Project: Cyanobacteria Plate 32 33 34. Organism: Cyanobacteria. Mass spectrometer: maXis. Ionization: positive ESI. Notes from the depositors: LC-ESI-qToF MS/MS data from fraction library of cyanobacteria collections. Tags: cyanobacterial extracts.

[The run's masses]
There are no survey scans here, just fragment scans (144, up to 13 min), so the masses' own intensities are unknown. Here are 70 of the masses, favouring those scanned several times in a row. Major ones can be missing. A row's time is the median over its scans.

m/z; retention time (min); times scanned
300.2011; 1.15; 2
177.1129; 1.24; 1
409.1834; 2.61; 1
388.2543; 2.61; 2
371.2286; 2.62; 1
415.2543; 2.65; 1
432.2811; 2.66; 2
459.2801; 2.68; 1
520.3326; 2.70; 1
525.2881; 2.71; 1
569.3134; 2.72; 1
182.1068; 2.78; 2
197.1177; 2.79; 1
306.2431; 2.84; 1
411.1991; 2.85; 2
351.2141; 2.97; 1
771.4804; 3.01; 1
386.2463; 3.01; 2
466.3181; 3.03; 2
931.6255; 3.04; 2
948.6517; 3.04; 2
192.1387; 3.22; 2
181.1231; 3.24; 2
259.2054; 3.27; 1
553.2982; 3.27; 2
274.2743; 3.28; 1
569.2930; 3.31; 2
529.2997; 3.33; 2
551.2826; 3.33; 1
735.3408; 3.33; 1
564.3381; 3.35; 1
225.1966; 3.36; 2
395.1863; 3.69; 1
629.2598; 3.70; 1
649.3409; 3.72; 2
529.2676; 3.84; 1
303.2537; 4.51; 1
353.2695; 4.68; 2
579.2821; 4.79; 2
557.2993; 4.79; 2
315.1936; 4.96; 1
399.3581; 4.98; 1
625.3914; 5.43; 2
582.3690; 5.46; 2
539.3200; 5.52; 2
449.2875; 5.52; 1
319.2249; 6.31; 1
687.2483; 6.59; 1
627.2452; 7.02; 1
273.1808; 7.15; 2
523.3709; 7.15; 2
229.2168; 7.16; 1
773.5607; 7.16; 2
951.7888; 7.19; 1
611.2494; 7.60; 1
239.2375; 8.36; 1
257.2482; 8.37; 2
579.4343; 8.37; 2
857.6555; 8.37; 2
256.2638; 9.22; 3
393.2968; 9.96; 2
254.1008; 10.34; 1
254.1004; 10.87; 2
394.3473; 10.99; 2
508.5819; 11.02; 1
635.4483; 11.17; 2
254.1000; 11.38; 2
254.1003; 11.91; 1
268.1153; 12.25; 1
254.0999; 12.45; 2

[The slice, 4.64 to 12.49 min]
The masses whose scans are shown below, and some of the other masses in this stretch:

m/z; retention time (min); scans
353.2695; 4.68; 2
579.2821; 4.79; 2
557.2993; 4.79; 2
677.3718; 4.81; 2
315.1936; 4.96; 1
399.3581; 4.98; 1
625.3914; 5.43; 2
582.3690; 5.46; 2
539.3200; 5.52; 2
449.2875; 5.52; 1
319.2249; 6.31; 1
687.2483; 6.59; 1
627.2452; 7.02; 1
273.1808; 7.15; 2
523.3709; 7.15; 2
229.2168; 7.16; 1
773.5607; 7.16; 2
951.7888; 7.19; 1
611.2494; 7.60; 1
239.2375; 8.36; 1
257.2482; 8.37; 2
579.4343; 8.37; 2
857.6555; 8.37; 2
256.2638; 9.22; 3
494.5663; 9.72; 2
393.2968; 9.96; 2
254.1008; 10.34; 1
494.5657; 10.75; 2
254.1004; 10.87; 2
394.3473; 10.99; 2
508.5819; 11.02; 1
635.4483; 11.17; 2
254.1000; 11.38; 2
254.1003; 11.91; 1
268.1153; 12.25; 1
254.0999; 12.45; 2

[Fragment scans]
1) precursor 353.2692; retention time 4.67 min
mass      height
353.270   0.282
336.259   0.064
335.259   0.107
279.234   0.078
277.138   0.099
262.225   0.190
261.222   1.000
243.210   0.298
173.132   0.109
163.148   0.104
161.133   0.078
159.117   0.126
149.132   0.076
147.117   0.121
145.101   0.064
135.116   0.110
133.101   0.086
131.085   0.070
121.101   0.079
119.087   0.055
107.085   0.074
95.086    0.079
Ion formula C21H37O4+; adduct and structure open.
Peak formulas, by exact mass: 95.086 C7H11+; 107.085 C8H11+; 121.101 C9H13+; 131.085 C10H11+; 133.101 C10H13+; 135.116 C10H15+; 145.101 C11H13+; 147.117 C11H15+; 149.132 C11H17+; 159.117 C12H15+; 161.133 C12H17+; 163.148 C12H19+; 173.132 C13H17+; 243.210 C18H27+; 261.222 C18H29O+ loss of C3H8O3; 335.259 C21H35O3+ loss of H2O; 353.270 precursor

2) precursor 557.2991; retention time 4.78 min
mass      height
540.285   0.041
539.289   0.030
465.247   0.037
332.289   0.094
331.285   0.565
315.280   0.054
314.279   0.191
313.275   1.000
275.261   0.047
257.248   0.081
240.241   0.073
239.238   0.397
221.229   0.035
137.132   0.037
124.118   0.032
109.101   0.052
A weak lead: SQMG 16:0, C25H48O11S, [M+H]+.
Peak formulas, by exact mass: 109.101 C8H13+; 239.238 C16H31O+; 257.248 C16H33O2+; 313.275 C19H37O3+; 331.285 C19H39O4+

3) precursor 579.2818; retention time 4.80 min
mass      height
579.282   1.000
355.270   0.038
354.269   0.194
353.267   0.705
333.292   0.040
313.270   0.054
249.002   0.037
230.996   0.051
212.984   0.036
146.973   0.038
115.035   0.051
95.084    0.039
Comes out with scan 2, and the two masses fit one molecule, C25H48O11S, as [M+H]+ there and [M+Na]+ here. Likely the lipid SQMG 16:0 (C25H48O11S, [M+Na]+).
Peak formulas, by exact mass: 115.035 C3H8NaO3+; 146.973 C2H4NaO4S+; 230.996 C8H7O6S+; 579.282 precursor

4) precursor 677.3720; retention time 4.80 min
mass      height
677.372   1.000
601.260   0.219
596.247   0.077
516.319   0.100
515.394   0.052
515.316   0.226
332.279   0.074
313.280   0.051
Best ion formula, uncertain: C31H58NaO14+.

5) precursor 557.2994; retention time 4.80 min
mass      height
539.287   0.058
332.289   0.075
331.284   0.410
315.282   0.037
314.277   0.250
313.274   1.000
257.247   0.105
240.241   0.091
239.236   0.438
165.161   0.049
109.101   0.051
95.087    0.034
Appears at about the same time as scan 3, and together they fit one molecule, C25H48O11S, as [M+Na]+ there and [M+H]+ here. That would make the ion C25H49O11S+.
Peak formulas, by exact mass: 109.101 C8H13+; 239.236 C16H31O+; 257.247 C16H33O2+; 313.274 C19H37O3+; 331.284 C19H39O4+; 539.287 C25H47O10S+ loss of H2O

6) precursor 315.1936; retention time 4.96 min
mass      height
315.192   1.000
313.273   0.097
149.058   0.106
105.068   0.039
Best ion formula, uncertain: C18H28NaO3+. This scan alone may not settle the call.

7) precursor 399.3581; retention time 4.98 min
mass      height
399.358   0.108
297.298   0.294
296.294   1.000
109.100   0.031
[M+H]+ of C23H46N2O3; probably pendecamaine, CCCCCCCCCCCCCCCC(=O)NCCC[N+](C)(C)CC(=O)[O-] or a near isomer.
Peak formulas, by exact mass: 296.294 C19H38NO+; 399.358 precursor

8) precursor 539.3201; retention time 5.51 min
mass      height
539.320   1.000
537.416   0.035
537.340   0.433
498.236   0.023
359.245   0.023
Best ion formula, uncertain: C27H48NaO9+. Another ion of the same compound would help confirm this.

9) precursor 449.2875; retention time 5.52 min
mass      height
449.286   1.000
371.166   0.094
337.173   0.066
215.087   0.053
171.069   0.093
Ion formula C24H42NaO6+; adduct and structure open. This scan alone may not settle the call.

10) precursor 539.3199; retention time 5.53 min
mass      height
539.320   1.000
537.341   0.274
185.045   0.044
Best ion formula, uncertain: C27H48NaO9+. Another ion of the same compound would help confirm this.

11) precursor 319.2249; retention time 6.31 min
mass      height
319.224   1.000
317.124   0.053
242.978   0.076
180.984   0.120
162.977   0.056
Best ion formula, uncertain: C18H32NaO3+. This scan alone may not settle the call.

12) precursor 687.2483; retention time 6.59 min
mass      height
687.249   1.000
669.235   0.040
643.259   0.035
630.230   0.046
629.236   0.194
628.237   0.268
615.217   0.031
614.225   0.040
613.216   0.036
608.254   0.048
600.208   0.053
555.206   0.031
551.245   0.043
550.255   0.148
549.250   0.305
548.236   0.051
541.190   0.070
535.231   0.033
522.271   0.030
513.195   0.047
Losses from the precursor: H2O to 669.235, CO2 to 643.259, C5H8O4 to 555.206, C6H10O4 to 541.190.

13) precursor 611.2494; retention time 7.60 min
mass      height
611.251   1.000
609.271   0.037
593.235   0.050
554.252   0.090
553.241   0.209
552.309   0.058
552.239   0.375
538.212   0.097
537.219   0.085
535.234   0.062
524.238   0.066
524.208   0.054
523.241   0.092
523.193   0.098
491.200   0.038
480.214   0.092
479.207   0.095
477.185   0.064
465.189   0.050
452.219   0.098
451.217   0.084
Losses from the precursor: H2O to 593.235, C5H8O4 to 479.207, C6H10O4 to 465.189. Ranked ion formulas (unconfirmed): C32H34F3N4O5+ 0.10.

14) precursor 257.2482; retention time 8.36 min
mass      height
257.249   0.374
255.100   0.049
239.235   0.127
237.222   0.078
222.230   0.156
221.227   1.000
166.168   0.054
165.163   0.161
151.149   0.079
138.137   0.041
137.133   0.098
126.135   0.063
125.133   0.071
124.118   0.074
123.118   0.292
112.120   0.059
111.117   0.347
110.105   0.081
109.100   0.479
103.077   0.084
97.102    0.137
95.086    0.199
Best ion formula, uncertain: C16H33O2+. Another ion of the same compound would help confirm this.
Peak formulas, by exact mass: 95.086 C7H11+; 97.102 C7H13+; 111.117 C8H15+; 123.118 C9H15+; 125.133 C9H17+; 137.133 C10H17+; 221.227 C16H29+ loss of 2 H2O; 257.249 precursor

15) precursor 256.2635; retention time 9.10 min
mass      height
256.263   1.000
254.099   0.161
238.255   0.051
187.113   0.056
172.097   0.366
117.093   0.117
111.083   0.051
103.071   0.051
Ion formula C16H34NO+; adduct and structure open. This scan alone may not settle the call.

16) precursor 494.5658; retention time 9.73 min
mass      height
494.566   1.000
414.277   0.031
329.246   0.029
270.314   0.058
[M]+ of C34H72N; a weak lead is Dihexadecyldimethylammonium, CCCCCCCCCCCCCCCC[N+](C)(C)CCCCCCCCCCCCCCCC or something close to it.

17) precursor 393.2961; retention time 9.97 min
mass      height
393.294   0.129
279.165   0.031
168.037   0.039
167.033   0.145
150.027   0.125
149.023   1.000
Ion C22H42NaO4+, likely [M+Na]+ of C22H42O4; structure open.

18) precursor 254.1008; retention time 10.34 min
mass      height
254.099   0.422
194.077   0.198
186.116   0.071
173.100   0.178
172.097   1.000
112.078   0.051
Best ion formula, uncertain: C10H17NNaO5+. This scan alone may not settle the call.
Peak formulas, by exact mass: 172.097 C8H14NO3+ loss of C2H3NaO2; 254.099 precursor
Candidates for C10H17NO5 [M+Na]+, with the chance of each: 2-[acetyl(2-acetyloxyethyl)amino]ethyl acetate, CC(=O)OCCN(CCOC(C)=O)C(C)=O: 0.18; CC(=O)OC1CN2CCC(O)C2C(O)C1O: 0.03; something else: 0.79

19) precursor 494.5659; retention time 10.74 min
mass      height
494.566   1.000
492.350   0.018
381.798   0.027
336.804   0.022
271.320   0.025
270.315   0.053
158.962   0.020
Best ion formula, uncertain: C34H72N+.

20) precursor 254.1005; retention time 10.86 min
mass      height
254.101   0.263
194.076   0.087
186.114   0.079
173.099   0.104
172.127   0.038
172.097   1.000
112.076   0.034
Best ion formula, uncertain: C10H17NNaO5+. Class: Carboxylic acids and derivatives. This scan alone may not settle the call.
Peak formulas, by exact mass: 172.097 C8H14NO3+ loss of C2H3NaO2; 254.101 precursor
Candidates for C10H17NO5 [M+Na]+, with the chance of each: 2-[acetyl(2-acetyloxyethyl)amino]ethyl acetate, CC(=O)OCCN(CCOC(C)=O)C(C)=O: 0.25; CC(=O)OC1CN2CCC(O)C2C(O)C1O: 0.05; (2-acetamido-3-acetyloxy-2-methylpropyl) acetate, CC(=O)NC(C)(COC(C)=O)COC(C)=O: 0.03; something else: 0.67

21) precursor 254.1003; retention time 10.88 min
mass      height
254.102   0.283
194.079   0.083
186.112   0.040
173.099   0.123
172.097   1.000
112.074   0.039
Ion C10H17NNaO5+, likely [M+Na]+ of C10H17NO5; structure open. Class: Carboxylic acids and derivatives.
Peak formulas, by exact mass: 172.097 C8H14NO3+ loss of C2H3NaO2; 186.112 C9H16NO3+ loss of CHNaO2; 194.079 C8H13NNaO3+ loss of C2H4O2; 254.102 precursor
Candidates for C10H17NO5 [M+Na]+, with the chance of each: 2-[acetyl(2-acetyloxyethyl)amino]ethyl acetate, CC(=O)OCCN(CCOC(C)=O)C(C)=O: 0.42; (2-acetamido-3-acetyloxybutyl) acetate, CC(=O)NC(COC(C)=O)C(C)OC(C)=O: 0.04; CC(=O)OCC(COC(C)=O)N(C)C(C)=O (in silico): 0.03; something else: 0.51

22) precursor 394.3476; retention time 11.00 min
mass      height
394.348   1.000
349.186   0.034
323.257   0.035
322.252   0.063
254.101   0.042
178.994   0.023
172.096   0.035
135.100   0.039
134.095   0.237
Ion formula C28H44N+; adduct and structure open. This scan alone may not settle the call.

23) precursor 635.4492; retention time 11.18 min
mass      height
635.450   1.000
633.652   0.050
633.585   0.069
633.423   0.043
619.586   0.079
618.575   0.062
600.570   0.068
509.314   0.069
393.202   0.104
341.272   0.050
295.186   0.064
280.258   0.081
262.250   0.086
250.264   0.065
Ion formula C35H64NaO8+; adduct and structure open. This scan alone may not settle the call.

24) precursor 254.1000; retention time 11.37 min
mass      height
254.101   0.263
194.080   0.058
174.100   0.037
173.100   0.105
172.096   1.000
Ion C10H17NNaO5+, likely [M+Na]+ of C10H17NO5; structure open.
Peak formulas, by exact mass: 172.096 C8H14NO3+ loss of C2H3NaO2; 194.080 C8H13NNaO3+ loss of C2H4O2; 254.101 precursor
Candidates for C10H17NO5 [M+Na]+, with the chance of each: 2-[acetyl(2-acetyloxyethyl)amino]ethyl acetate, CC(=O)OCCN(CCOC(C)=O)C(C)=O: 0.42; (2-acetamido-3-acetyloxybutyl) acetate, CC(=O)NC(COC(C)=O)C(C)OC(C)=O: 0.04; CC(=O)OCC(COC(C)=O)N(C)C(C)=O (in silico): 0.03; something else: 0.51

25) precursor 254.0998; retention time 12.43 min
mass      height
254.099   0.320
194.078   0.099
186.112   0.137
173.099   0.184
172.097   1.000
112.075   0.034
Ion C10H17NNaO5+, likely [M+Na]+ of C10H17NO5; structure open. Class: Carboxylic acids and derivatives.
Peak formulas, by exact mass: 172.097 C8H14NO3+ loss of C2H3NaO2; 186.112 C9H16NO3+ loss of CHNaO2; 194.078 C8H13NNaO3+ loss of C2H4O2; 254.099 precursor
Candidates for C10H17NO5 [M+Na]+, with the chance of each: 2-[acetyl(2-acetyloxyethyl)amino]ethyl acetate, CC(=O)OCCN(CCOC(C)=O)C(C)=O: 0.42; (2-acetamido-3-acetyloxybutyl) acetate, CC(=O)NC(COC(C)=O)C(C)OC(C)=O: 0.04; CC(=O)OCC(COC(C)=O)N(C)C(C)=O (in silico): 0.03; something else: 0.51

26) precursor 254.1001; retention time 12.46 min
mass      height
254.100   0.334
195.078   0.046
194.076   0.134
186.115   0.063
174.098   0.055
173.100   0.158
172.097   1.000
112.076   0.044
Ion C10H17NNaO5+, likely [M+Na]+ of C10H17NO5; structure open. This scan alone may not settle the call.
Peak formulas, by exact mass: 112.076 C6H10NO+; 172.097 C8H14NO3+ loss of C2H3NaO2; 254.100 precursor
Candidates for C10H17NO5 [M+Na]+, with the chance of each: 2-[acetyl(2-acetyloxyethyl)amino]ethyl acetate, CC(=O)OCCN(CCOC(C)=O)C(C)=O: 0.28; CC(=O)OC1CN2CCC(O)C2C(O)C1O: 0.05; (2-acetamido-3-acetyloxy-2-methylpropyl) acetate, CC(=O)NC(C)(COC(C)=O)COC(C)=O: 0.04; CC(=O)OC1CCN2CC(O)C(O)C(O)C12: 0.03; something else: 0.60

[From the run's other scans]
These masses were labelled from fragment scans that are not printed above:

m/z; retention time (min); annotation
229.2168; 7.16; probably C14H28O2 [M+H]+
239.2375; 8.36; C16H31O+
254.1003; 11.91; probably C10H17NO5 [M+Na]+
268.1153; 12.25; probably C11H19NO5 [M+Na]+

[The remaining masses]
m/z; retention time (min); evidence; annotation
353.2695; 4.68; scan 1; C21H37O4+
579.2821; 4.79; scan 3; likely SQMG 16:0, C25H48O11S [M+Na]+
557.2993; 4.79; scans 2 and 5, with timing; probably [M+H]+ of the molecule that gives 579.2821 (likely SQMG 16:0)
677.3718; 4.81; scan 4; tentatively C31H58NaO14+
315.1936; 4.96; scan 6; tentatively C18H28NaO3+
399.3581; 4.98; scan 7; likely pendecamaine or an isomer, C23H46N2O3 [M+H]+, usually a lab contaminant
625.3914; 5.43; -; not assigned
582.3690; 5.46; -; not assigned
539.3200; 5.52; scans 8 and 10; tentatively C27H48NaO9+
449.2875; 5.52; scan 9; probably C24H42NaO6+
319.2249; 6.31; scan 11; tentatively C18H32NaO3+
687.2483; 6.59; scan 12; not assigned
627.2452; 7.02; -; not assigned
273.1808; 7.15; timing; probably [M+2Na-H]+ of the molecule that gives 229.2168 (C14H28O2)
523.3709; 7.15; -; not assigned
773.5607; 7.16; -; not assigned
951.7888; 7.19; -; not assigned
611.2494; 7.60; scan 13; not assigned
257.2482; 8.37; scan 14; tentatively C16H33O2+
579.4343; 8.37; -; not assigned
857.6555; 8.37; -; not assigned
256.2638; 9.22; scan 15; probably C16H34NO+
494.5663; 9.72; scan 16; tentatively Dihexadecyldimethylammonium or an isomer, C34H72N [M]+, usually a lab contaminant
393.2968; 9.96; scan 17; probably C22H42O4 [M+Na]+
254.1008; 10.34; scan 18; tentatively C10H17NNaO5+
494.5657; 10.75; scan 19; tentatively C34H72N+
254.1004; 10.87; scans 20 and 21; probably C10H17NO5 [M+Na]+
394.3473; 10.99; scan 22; probably C28H44N+
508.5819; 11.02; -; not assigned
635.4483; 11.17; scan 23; probably C35H64NaO8+
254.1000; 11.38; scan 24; probably C10H17NO5 [M+Na]+
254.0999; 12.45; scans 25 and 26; probably C10H17NO5 [M+Na]+

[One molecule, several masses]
- At 4.79 min, 2 masses probably come from one molecule, likely SQMG 16:0 (C25H48O11S): 579.2821 [M+Na]+ and 557.2993 [M+H]+.
- At 7.16 min, 2 masses probably come from one molecule, C14H28O2: 229.2168 [M+H]+ and 273.1808 [M+2Na-H]+.